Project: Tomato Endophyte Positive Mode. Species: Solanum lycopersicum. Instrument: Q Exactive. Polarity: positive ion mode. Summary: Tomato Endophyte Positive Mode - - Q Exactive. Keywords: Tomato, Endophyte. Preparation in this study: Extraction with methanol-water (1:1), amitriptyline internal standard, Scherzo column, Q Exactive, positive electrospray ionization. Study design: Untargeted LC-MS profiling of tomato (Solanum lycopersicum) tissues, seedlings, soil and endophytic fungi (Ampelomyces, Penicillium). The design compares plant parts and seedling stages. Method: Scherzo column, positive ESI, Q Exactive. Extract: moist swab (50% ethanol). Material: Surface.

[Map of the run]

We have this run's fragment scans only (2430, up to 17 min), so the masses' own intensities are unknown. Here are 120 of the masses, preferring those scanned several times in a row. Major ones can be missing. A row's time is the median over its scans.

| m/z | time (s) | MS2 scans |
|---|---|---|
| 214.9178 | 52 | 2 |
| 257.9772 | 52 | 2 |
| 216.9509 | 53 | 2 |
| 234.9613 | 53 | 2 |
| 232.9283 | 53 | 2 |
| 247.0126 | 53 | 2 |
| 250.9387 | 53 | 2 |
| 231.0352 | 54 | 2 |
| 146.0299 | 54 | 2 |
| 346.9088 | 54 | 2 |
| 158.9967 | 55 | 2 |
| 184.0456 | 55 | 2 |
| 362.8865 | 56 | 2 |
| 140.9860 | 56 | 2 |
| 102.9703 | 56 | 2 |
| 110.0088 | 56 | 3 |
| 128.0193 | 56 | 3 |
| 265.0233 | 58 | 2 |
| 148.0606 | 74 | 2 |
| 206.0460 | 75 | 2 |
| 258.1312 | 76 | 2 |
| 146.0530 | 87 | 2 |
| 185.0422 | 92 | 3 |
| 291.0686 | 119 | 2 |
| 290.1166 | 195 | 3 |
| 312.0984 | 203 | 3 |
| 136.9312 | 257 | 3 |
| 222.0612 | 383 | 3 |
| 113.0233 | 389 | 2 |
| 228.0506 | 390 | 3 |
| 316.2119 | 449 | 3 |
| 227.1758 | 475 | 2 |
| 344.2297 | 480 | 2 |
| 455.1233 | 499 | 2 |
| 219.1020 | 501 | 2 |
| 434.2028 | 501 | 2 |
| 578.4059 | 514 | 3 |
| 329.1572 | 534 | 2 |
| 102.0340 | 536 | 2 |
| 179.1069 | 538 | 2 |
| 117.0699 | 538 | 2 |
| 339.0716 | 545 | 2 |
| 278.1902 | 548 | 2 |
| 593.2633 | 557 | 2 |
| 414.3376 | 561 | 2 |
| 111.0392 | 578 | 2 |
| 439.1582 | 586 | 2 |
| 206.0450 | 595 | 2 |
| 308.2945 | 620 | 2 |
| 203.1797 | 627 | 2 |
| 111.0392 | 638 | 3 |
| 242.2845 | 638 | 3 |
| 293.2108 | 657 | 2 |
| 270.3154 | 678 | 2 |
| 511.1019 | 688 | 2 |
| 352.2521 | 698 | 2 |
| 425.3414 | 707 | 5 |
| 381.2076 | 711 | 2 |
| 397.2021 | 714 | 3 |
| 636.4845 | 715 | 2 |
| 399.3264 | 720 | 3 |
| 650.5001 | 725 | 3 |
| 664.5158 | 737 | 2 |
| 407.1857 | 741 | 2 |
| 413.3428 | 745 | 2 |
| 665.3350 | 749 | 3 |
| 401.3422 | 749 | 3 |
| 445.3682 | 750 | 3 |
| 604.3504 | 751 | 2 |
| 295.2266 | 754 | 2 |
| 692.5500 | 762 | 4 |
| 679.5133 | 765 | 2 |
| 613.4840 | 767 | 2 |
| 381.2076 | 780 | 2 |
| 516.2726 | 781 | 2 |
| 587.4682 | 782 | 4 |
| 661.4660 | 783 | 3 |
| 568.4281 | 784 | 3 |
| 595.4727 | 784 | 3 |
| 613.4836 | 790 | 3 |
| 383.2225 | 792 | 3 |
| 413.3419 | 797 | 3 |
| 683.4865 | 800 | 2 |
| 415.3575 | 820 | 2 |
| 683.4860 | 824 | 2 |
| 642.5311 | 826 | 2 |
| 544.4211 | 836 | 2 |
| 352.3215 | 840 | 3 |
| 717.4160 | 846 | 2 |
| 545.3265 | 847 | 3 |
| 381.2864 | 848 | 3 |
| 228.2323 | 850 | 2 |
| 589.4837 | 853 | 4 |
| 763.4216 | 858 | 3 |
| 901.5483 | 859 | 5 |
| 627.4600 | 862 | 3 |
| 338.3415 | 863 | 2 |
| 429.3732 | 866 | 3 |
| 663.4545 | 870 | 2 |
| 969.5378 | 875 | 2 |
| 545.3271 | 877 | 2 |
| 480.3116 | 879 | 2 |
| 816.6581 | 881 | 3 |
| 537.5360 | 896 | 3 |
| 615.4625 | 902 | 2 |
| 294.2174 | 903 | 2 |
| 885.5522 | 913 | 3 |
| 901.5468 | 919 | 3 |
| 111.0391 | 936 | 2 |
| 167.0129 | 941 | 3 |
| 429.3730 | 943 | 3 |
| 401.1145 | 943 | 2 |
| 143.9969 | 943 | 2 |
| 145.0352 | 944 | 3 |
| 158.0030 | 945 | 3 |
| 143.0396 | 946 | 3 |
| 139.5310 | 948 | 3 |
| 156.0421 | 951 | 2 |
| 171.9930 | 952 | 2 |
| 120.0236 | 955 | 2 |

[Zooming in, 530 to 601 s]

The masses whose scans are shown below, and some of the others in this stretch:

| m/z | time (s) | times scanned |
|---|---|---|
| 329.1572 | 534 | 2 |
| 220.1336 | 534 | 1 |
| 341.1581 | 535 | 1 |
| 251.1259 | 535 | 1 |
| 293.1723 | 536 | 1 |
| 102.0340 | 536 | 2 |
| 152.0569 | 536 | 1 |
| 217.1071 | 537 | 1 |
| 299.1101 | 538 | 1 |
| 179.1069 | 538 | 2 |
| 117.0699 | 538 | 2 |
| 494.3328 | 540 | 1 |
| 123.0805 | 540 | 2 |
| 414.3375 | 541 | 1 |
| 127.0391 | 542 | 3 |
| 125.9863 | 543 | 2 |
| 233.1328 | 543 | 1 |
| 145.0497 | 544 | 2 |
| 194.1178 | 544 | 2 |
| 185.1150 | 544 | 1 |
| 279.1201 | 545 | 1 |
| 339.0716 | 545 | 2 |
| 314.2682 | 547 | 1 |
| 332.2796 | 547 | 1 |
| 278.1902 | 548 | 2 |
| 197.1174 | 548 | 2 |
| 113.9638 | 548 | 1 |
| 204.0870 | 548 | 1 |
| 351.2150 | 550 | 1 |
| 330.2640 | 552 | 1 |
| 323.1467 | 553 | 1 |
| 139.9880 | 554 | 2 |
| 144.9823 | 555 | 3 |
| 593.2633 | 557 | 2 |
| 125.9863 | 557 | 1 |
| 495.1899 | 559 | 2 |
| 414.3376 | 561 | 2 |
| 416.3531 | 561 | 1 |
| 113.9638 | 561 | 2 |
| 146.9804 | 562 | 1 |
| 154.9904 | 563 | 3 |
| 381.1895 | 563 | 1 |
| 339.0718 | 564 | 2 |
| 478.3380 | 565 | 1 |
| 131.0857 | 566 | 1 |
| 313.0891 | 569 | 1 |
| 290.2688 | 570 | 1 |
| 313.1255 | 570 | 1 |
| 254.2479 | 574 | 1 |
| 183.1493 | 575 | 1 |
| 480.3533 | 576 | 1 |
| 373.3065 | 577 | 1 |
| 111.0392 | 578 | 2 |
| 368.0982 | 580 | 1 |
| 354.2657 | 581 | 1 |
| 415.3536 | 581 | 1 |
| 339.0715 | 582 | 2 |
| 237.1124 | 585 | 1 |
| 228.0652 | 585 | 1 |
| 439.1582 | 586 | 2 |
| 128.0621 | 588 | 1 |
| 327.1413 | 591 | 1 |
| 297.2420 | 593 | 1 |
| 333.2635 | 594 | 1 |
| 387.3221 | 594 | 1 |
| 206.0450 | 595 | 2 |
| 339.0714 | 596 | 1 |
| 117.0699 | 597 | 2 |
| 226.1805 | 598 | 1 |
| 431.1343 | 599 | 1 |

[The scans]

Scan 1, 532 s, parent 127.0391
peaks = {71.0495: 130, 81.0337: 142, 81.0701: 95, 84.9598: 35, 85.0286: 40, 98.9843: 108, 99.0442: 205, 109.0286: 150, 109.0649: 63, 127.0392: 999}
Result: The ion is C6H7O3+.
Fragment ions:
m/z 71.0495 C4H7O+ (loss of C2O2)
m/z 81.0337 C5H5O+ (loss of CH2O2)
m/z 85.0286 C4H5O2+ (loss of C2H2O)
m/z 99.0442 C5H7O2+ (loss of CO)
m/z 109.0286 C6H5O2+ (loss of H2O)
m/z 127.0392 C6H7O3+ (precursor)

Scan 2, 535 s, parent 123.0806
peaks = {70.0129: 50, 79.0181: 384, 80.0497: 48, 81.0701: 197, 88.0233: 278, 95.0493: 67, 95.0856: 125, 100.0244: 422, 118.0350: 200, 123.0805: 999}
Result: C8H11O+; most likely C8H10O as [M+H]+. No structure assigned.

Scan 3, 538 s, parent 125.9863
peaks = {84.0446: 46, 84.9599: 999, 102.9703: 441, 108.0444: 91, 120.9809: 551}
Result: Reads as calcium adduct ion (CaC3H4NO2+).

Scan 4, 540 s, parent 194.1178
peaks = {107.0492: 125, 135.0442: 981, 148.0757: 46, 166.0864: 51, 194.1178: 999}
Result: The ion is C11H16NO2+.
Fragment ions:
m/z 107.0492 C7H7O+ (loss of C4H9NO)
m/z 135.0442 C8H7O2+ (loss of C3H9N)
m/z 148.0757 C9H10NO+ (loss of C2H6O)
m/z 166.0864 C9H12NO2+ (loss of C2H4)
m/z 194.1178 C11H16NO2+ (precursor)

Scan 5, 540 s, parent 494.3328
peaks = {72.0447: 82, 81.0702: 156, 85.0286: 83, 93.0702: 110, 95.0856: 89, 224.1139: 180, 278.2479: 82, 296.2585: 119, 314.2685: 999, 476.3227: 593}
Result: C24H48NO9+; most likely C24H47NO9 as [M+H]+. No structure assigned.
Fragment ions:
m/z 72.0447 C3H6NO+
m/z 81.0702 C6H9+
m/z 85.0286 C4H5O2+
m/z 93.0702 C7H9+
m/z 95.0856 C7H11+
m/z 224.1139 C8H18NO6+
m/z 296.2585 C18H34NO2+
m/z 314.2685 C18H36NO3+
m/z 476.3227 C24H46NO8+ (loss of H2O)

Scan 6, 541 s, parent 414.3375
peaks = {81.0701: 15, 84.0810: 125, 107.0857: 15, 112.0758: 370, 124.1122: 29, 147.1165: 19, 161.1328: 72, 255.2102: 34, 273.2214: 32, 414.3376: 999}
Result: C27H44NO2+; most likely C27H43NO2 as [M+H]+. No structure assigned.
Structure candidates for C27H43NO2 [M+H]+, most likely first:
CC1C=CC2(NC1)OC1CC3C4CCC5CC(O)CCC5(C)C4CCC3(C)C1C2C (in silico) (0.11)
CC1CNC2=C(C1)OC1CC3C4CCC5CC(O)CCC5(C)C4CCC3(C)C1C2C (0.06)
CC1CN=C(C(C)C2CCC3C4CCC5CC(O)CCC5(C)C4CCC23C)C(=O)C1 (0.05)
other (0.78)
Fragment ions:
m/z 81.0701 C6H9+
m/z 84.0810 C5H10N+
m/z 107.0857 C8H11+
m/z 112.0758 C6H10NO+
m/z 124.1122 C8H14N+
m/z 147.1165 C11H15+
m/z 161.1328 C12H17+
m/z 255.2102 C19H27+
m/z 273.2214 C19H29O+
m/z 414.3376 C27H44NO2+ (precursor)

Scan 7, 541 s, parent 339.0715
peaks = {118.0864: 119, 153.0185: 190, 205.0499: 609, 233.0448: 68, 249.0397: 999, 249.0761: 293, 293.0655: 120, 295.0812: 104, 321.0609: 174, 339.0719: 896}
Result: C15H15O9+; most likely C15H14O9 as [M+H]+. No structure assigned.
Fragment ions:
m/z 153.0185 C7H5O4+
m/z 205.0499 C11H9O4+
m/z 233.0448 C12H9O5+
m/z 249.0397 C12H9O6+ (loss of C3H6O3)
m/z 249.0761 C13H13O5+ (loss of C2H2O4)
m/z 293.0655 C14H13O7+ (loss of CH2O2)
m/z 295.0812 C14H15O7+ (loss of CO2)
m/z 321.0609 C15H13O8+ (loss of H2O)
m/z 339.0719 C15H15O9+ (precursor)

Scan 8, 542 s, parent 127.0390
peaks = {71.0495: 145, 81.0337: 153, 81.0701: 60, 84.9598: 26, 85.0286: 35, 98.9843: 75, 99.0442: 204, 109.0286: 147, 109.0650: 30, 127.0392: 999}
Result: The ion is C6H7O3+.
Fragment ions:
m/z 71.0495 C4H7O+ (loss of C2O2)
m/z 81.0337 C5H5O+ (loss of CH2O2)
m/z 85.0286 C4H5O2+ (loss of C2H2O)
m/z 99.0442 C5H7O2+ (loss of CO)
m/z 109.0286 C6H5O2+ (loss of H2O)
m/z 127.0392 C6H7O3+ (precursor)

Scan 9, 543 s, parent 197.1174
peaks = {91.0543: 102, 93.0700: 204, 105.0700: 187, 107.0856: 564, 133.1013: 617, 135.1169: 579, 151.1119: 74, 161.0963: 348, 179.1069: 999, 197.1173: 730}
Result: Putatively Loliolide (C11H16O3, [M+H]+): C1C(O)CC2(C)OC(=O)C=C2C1(C)C.
Fragment ions:
m/z 91.0543 C7H7+
m/z 93.0700 C7H9+
m/z 105.0700 C8H9+ (loss of C3H8O3)
m/z 107.0856 C8H11+ (loss of C3H6O3)
m/z 133.1013 C10H13+ (loss of CH2O2 + H2O)
m/z 135.1169 C10H15+ (loss of CH2O3)
m/z 151.1119 C10H15O+ (loss of CH2O2)
m/z 161.0963 C11H13O+ (loss of 2 H2O)
m/z 179.1069 C11H15O2+ (loss of H2O)
m/z 197.1173 C11H17O3+ (precursor)

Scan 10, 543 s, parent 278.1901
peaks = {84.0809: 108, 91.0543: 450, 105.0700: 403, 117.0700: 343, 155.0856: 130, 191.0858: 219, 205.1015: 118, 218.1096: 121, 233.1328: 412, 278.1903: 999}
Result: [M+H]+, C20H23N, CN(C)CCC=C1c2ccccc2CCc2ccccc21, Amitriptyline [level 2].
Fragment ions:
m/z 84.0809 C5H10N+
m/z 91.0543 C7H7+ benzyl/tropylium
m/z 105.0700 C8H9+
m/z 117.0700 C9H9+
m/z 155.0856 C12H11+
m/z 191.0858 C15H11+ (loss of C5H13N)
m/z 205.1015 C16H13+ (*C=C1c2ccccc2CCc2ccccc21)
m/z 218.1096 C17H14+•
m/z 233.1328 C18H17+ (loss of C2H7N)
m/z 278.1903 C20H24N+ (precursor)

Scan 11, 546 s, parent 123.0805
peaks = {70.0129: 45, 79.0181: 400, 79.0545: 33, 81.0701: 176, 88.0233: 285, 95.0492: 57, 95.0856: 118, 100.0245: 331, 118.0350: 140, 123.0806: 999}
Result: C8H11O+; most likely C8H10O as [M+H]+. No structure assigned.

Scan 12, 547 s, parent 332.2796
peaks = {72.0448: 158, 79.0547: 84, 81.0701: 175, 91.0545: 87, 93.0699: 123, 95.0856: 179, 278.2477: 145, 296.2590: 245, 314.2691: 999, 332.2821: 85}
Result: C18H38NO4+; most likely C18H37NO4 as [M+H]+. No structure assigned.
Fragment ions:
m/z 72.0448 C3H6NO+
m/z 79.0547 C6H7+
m/z 81.0701 C6H9+
m/z 91.0545 C7H7+
m/z 93.0699 C7H9+
m/z 95.0856 C7H11+
m/z 278.2477 C18H32NO+ (loss of 3 H2O)
m/z 296.2590 C18H34NO2+ (loss of 2 H2O)
m/z 314.2691 C18H36NO3+ (loss of H2O)
m/z 332.2821 C18H38NO4+ (precursor)

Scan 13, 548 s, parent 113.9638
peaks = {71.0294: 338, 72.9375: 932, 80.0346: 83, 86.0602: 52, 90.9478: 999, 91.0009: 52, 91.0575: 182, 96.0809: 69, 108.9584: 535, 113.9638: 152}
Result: Reads as iron adduct ion (FeC2H4NO+).

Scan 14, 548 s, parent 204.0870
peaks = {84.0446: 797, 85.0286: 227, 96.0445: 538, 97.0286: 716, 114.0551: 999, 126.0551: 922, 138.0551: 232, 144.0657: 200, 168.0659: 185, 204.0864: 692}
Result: The ion is C8H14NO5+.
Fragment ions:
m/z 84.0446 C4H6NO+
m/z 85.0286 C4H5O2+
m/z 96.0445 C5H6NO+
m/z 97.0286 C5H5O2+
m/z 114.0551 C5H8NO2+ (loss of C3H6O3)
m/z 126.0551 C6H8NO2+ (loss of C2H6O3)
m/z 138.0551 C7H8NO2+
m/z 144.0657 C6H10NO3+ (loss of C2H4O2)
m/z 168.0659 C8H10NO3+ (loss of 2 H2O)
m/z 204.0864 C8H14NO5+ (precursor)

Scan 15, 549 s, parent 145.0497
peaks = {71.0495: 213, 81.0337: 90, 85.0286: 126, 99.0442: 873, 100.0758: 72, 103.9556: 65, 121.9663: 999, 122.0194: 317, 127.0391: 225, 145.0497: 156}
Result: The ion is C6H9O4+.
Fragment ions:
m/z 71.0495 C4H7O+ (loss of C2H2O3)
m/z 81.0337 C5H5O+ (loss of CH2O2 + H2O)
m/z 85.0286 C4H5O2+ (loss of C2H4O2)
m/z 99.0442 C5H7O2+ (loss of CH2O2)
m/z 127.0391 C6H7O3+ (loss of H2O)
m/z 145.0497 C6H9O4+ (precursor)

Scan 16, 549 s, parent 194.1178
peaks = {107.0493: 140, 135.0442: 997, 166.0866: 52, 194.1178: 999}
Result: The ion is C11H16NO2+.
Fragment ions:
m/z 107.0493 C7H7O+ (loss of C4H9NO)
m/z 135.0442 C8H7O2+ (loss of C3H9N)
m/z 166.0866 C9H12NO2+ (loss of C2H4)
m/z 194.1178 C11H16NO2+ (precursor)

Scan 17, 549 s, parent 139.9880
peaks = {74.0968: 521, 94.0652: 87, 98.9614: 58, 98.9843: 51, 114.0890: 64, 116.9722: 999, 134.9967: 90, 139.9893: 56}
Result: Reads as inorganic or metal-containing ion. A better scan would help confirm this.

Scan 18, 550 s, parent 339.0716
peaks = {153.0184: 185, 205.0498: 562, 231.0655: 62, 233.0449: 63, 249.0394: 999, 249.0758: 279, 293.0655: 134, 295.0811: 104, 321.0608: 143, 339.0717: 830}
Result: C15H15O9+; most likely C15H14O9 as [M+H]+. No structure assigned.
Fragment ions:
m/z 153.0184 C7H5O4+
m/z 205.0498 C11H9O4+
m/z 231.0655 C13H11O4+
m/z 233.0449 C12H9O5+
m/z 249.0394 C12H9O6+ (loss of C3H6O3)
m/z 249.0758 C13H13O5+ (loss of C2H2O4)
m/z 293.0655 C14H13O7+ (loss of CH2O2)
m/z 295.0811 C14H15O7+ (loss of CO2)
m/z 321.0608 C15H13O8+ (loss of H2O)
m/z 339.0717 C15H15O9+ (precursor)

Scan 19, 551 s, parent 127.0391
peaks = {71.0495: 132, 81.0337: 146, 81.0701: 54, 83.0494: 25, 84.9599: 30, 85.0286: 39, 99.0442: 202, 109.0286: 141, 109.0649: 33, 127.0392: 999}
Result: The ion is C6H7O3+.
Fragment ions:
m/z 71.0495 C4H7O+ (loss of C2O2)
m/z 81.0337 C5H5O+ (loss of CH2O2)
m/z 83.0494 C5H7O+ (loss of CO2)
m/z 85.0286 C4H5O2+ (loss of C2H2O)
m/z 99.0442 C5H7O2+ (loss of CO)
m/z 109.0286 C6H5O2+ (loss of H2O)
m/z 127.0392 C6H7O3+ (precursor)

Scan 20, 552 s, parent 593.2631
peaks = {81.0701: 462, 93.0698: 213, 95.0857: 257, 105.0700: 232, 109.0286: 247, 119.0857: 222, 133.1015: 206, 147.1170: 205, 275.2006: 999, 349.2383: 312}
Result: Fragments with one fitting formula: 147.1170 C11H15+, 133.1015 C10H13+, 119.0857 C9H11+, 109.0286 C6H5O2+, 105.0700 C8H9+, 95.0857 C7H11+, 93.0698 C7H9+, 81.0701 C6H9+. Candidate ion formulas, none certain: C27H45O12S+ 0.14. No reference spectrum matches.

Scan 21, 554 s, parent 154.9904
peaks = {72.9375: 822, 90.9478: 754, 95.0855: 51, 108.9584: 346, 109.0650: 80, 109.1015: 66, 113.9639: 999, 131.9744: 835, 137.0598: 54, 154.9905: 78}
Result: Reads as inorganic or metal-containing ion.

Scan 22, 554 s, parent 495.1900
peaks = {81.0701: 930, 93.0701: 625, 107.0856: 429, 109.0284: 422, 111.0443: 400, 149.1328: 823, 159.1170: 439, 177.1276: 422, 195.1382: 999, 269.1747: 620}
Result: Fragments with one fitting formula: 159.1170 C12H15+, 149.1328 C11H17+, 111.0443 C6H7O2+, 107.0856 C8H11+, 93.0701 C7H9+, 81.0701 C6H9+. Candidate ion formulas, none certain: C21H35O11S+ 0.11. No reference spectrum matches.

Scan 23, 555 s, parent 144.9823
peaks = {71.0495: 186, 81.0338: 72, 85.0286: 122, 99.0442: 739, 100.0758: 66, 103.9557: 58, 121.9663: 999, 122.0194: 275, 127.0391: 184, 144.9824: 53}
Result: Reads as inorganic or metal-containing ion. A better scan would help confirm this.

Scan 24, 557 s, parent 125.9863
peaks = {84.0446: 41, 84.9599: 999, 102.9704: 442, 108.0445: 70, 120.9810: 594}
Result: Reads as calcium adduct ion (CaC3H4NO2+).

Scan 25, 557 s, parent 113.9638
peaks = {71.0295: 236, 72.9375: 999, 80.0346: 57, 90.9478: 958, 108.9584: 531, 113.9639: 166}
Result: Reads as iron adduct ion (FeC2H4NO+).

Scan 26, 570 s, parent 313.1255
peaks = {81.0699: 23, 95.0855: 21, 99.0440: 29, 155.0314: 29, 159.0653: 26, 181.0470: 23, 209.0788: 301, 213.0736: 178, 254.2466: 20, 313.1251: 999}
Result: C13H22NaO7+; most likely C13H22O7 as [M+Na]+. No structure assigned.
Fragment ions:
m/z 81.0699 C6H9+
m/z 95.0855 C7H11+
m/z 99.0440 C5H7O2+
m/z 155.0314 C5H8NaO4+
m/z 159.0653 C7H11O4+
m/z 181.0470 C7H10NaO4+
m/z 209.0788 C9H14NaO4+
m/z 213.0736 C8H14NaO5+
m/z 313.1251 C13H22NaO7+ (precursor)

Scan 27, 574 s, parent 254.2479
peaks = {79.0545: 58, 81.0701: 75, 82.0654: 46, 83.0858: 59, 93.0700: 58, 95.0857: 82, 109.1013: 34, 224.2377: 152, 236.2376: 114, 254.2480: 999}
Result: The ion is C16H32NO+.
Fragment ions:
m/z 79.0545 C6H7+
m/z 81.0701 C6H9+
m/z 82.0654 C5H8N+
m/z 83.0858 C6H11+
m/z 93.0700 C7H9+
m/z 95.0857 C7H11+
m/z 109.1013 C8H13+
m/z 224.2377 C15H30N+ (loss of CH2O)
m/z 236.2376 C16H30N+ (loss of H2O)
m/z 254.2480 C16H32NO+ (precursor)

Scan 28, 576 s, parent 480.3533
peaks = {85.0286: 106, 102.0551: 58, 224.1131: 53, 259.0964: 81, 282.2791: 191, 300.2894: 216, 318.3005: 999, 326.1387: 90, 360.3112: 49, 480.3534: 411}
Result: C24H50NO8+; most likely C24H49NO8 as [M+H]+. No structure assigned.
Fragment ions:
m/z 85.0286 C4H5O2+
m/z 102.0551 C4H8NO2+
m/z 224.1131 C8H18NO6+
m/z 282.2791 C18H36NO+
m/z 300.2894 C18H38NO2+
m/z 318.3005 C18H40NO3+
m/z 360.3112 C20H42NO4+
m/z 480.3534 C24H50NO8+ (precursor)

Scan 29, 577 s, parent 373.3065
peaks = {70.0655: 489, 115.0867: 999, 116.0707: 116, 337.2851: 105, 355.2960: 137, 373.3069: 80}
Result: C20H41N2O4+; most likely C20H40N2O4 as [M+H]+. No structure assigned. Likely class: Carboxylic acids and derivatives.
Fragment ions:
m/z 70.0655 C4H8N+
m/z 115.0867 C5H11N2O+
m/z 116.0707 C5H10NO2+
m/z 337.2851 C20H37N2O2+ (loss of 2 H2O)
m/z 355.2960 C20H39N2O3+ (loss of H2O)
m/z 373.3069 C20H41N2O4+ (precursor)

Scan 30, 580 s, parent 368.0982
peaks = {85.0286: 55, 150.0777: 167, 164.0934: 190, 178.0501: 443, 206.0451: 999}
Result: C16H18NO9+; most likely C16H17NO9 as [M+H]+. No structure assigned.
Structure candidates for C16H17NO9 [M+H]+, most likely first:
Xanthurenate-8-O-glucoside, O=C(O)c1cc(O)c2cccc(OC3OC(CO)C(O)C(O)C3O)c2n1 (0.19)
O=C(O)c1cc(OC2OC(CO)C(O)C(O)C2O)c2cccc(O)c2n1 (0.03)
other (0.78)
Fragment ions:
m/z 85.0286 C4H5O2+
m/z 178.0501 C9H8NO3+
m/z 206.0451 C10H8NO4+

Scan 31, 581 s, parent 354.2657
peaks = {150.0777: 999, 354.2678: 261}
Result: C21H32N5+; most likely C21H32N5 as [M]+. No structure assigned.
Structure candidates for C21H32N5 [M]+, most likely first:
CC(C)=CCCC(C)=CCCC(C)=CCn1c[n+](C)c2ncnc(N)c21 (0.48)
other (0.52)
Fragment ions:
m/z 150.0777 C6H8N5+
m/z 354.2678 C21H32N5+ (precursor)

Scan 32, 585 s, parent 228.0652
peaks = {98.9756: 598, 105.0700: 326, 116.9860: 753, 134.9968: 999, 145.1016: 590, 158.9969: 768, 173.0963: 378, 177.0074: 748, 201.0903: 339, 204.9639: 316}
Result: Fragments with one fitting formula: 105.0700 C8H9+. Formula: undetermined. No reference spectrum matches.

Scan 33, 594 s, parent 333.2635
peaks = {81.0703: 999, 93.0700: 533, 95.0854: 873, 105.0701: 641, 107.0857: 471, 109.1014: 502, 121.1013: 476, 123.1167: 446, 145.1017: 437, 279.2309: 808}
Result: C18H37O5+; most likely C18H36O5 as [M+H]+. No structure assigned. Likely class: Fatty Acyls.
Fragment ions:
m/z 81.0703 C6H9+
m/z 93.0700 C7H9+
m/z 95.0854 C7H11+
m/z 105.0701 C8H9+
m/z 107.0857 C8H11+
m/z 109.1014 C8H13+
m/z 121.1013 C9H13+
m/z 123.1167 C9H15+
m/z 145.1017 C11H13+
m/z 279.2309 C18H31O2+ (loss of 3 H2O)

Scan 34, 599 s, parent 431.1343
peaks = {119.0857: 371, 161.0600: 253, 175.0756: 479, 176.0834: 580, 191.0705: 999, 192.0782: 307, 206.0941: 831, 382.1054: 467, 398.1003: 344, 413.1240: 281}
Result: C22H23O9+; most likely C22H22O9 as [M+H]+. No structure assigned.
Structure candidates for C22H22O9 [M+H]+, most likely first:
COc1cc(C2Oc3c(c(OC)cc4ccc(=O)oc34)OC2CO)cc(OC)c1OC (0.29)
COc1cc(C2Oc3c(OC)cc4ccc(=O)oc4c3OC2CO)cc(OC)c1OC (in silico) (0.14)
other (0.57)
Fragment ions:
m/z 119.0857 C9H11+
m/z 161.0600 C10H9O2+
m/z 175.0756 C11H11O2+
m/z 176.0834 C11H12O2+•
m/z 191.0705 C11H11O3+
m/z 192.0782 C11H12O3+•
m/z 206.0941 C12H14O3+•
m/z 382.1054 C21H18O7+•
m/z 398.1003 C21H18O8+•
m/z 413.1240 C22H21O8+ (loss of H2O)

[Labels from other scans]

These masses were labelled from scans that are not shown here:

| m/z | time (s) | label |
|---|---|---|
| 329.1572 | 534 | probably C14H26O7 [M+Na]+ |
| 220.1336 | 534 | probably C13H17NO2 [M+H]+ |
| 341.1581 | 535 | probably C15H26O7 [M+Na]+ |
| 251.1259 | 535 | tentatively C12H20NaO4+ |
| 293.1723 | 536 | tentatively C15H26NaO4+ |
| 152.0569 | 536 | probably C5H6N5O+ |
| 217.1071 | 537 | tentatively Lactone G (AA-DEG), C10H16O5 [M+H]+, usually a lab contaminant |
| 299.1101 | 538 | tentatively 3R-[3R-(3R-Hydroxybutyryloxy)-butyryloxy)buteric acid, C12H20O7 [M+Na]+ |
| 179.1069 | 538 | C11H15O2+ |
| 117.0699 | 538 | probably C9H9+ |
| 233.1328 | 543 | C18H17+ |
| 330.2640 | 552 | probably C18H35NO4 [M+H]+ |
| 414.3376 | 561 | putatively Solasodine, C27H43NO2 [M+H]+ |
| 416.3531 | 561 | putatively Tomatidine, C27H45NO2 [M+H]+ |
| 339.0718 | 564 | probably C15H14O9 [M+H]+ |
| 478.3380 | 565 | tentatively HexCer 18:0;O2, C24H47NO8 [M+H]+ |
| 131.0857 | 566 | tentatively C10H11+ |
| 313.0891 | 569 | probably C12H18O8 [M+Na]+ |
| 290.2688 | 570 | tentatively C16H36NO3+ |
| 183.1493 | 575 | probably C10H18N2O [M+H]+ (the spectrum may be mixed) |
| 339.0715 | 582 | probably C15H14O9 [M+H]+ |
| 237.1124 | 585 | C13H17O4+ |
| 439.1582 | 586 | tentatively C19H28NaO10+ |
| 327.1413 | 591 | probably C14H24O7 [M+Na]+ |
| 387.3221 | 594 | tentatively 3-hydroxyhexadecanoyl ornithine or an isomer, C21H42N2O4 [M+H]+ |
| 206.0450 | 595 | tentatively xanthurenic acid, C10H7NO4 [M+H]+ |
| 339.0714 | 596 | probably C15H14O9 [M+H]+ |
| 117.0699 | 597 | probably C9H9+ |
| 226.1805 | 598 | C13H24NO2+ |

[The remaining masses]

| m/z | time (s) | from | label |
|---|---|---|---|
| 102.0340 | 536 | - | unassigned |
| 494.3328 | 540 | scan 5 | probably C24H47NO9 [M+H]+ |
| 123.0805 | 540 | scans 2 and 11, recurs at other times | probably C8H10O [M+H]+ (perhaps background, or a peak's tail) |
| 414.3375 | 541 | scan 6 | probably C27H43NO2 [M+H]+ |
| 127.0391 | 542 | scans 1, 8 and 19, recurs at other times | C6H7O3+ (perhaps background, or a peak's tail) |
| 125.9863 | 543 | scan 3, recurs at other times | probably a calcium adduct ion (perhaps background, or a peak's tail) |
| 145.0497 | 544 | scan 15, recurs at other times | C6H9O4+ (perhaps background, or a peak's tail) |
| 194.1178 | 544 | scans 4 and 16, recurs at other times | C11H16NO2+ (perhaps background, or a peak's tail) |
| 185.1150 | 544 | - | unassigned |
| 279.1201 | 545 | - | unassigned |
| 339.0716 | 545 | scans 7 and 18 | probably C15H14O9 [M+H]+ |
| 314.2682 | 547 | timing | probably [M+H-H2O]+ of the molecule that gives 332.2796 (C18H37NO4) |
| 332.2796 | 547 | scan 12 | probably C18H37NO4 [M+H]+ |
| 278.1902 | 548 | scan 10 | putatively Amitriptyline, C20H23N [M+H]+ |
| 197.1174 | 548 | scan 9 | putatively Loliolide, C11H16O3 [M+H]+ |
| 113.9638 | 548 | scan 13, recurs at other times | probably an iron adduct ion (perhaps background, or a peak's tail) |
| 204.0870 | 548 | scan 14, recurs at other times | C8H14NO5+ (perhaps background, or a peak's tail) |
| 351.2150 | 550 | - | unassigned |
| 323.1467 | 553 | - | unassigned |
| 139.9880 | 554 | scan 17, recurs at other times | probably an inorganic or metal-containing ion (perhaps background, or a peak's tail) |
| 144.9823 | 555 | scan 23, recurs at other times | probably an inorganic or metal-containing ion (perhaps background, or a peak's tail) |
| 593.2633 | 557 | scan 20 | unassigned |
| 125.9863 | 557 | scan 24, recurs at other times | probably a calcium adduct ion (perhaps background, or a peak's tail) |
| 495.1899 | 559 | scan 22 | unassigned |
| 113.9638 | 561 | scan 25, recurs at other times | probably an iron adduct ion (perhaps background, or a peak's tail) |
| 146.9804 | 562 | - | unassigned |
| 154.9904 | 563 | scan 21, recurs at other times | probably an inorganic or metal-containing ion (perhaps background, or a peak's tail) |
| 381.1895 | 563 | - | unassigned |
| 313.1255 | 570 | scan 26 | probably C13H22O7 [M+Na]+ |
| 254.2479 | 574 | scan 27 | C16H32NO+ |
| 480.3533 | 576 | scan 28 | probably C24H49NO8 [M+H]+ |
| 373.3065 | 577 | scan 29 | probably C20H40N2O4 [M+H]+ |
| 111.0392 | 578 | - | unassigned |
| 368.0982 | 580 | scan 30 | probably C16H17NO9 [M+H]+ |
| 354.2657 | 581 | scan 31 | probably C21H32N5 [M]+ |
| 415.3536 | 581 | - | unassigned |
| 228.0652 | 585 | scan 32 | unassigned |
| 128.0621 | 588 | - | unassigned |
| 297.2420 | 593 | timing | probably [M+H-2H2O]+ of the molecule that gives 333.2635 (C18H36O5) |
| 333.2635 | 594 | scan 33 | probably C18H36O5 [M+H]+ |
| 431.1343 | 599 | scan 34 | probably C22H22O9 [M+H]+ |

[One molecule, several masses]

- At 547 s, 2 masses probably come from one molecule, C18H37NO4: 332.2796 [M+H]+ and 314.2682 [M+H-H2O]+.
- At 594 s, 2 masses probably come from one molecule, C18H36O5: 333.2635 [M+H]+ and 297.2420 [M+H-2H2O]+.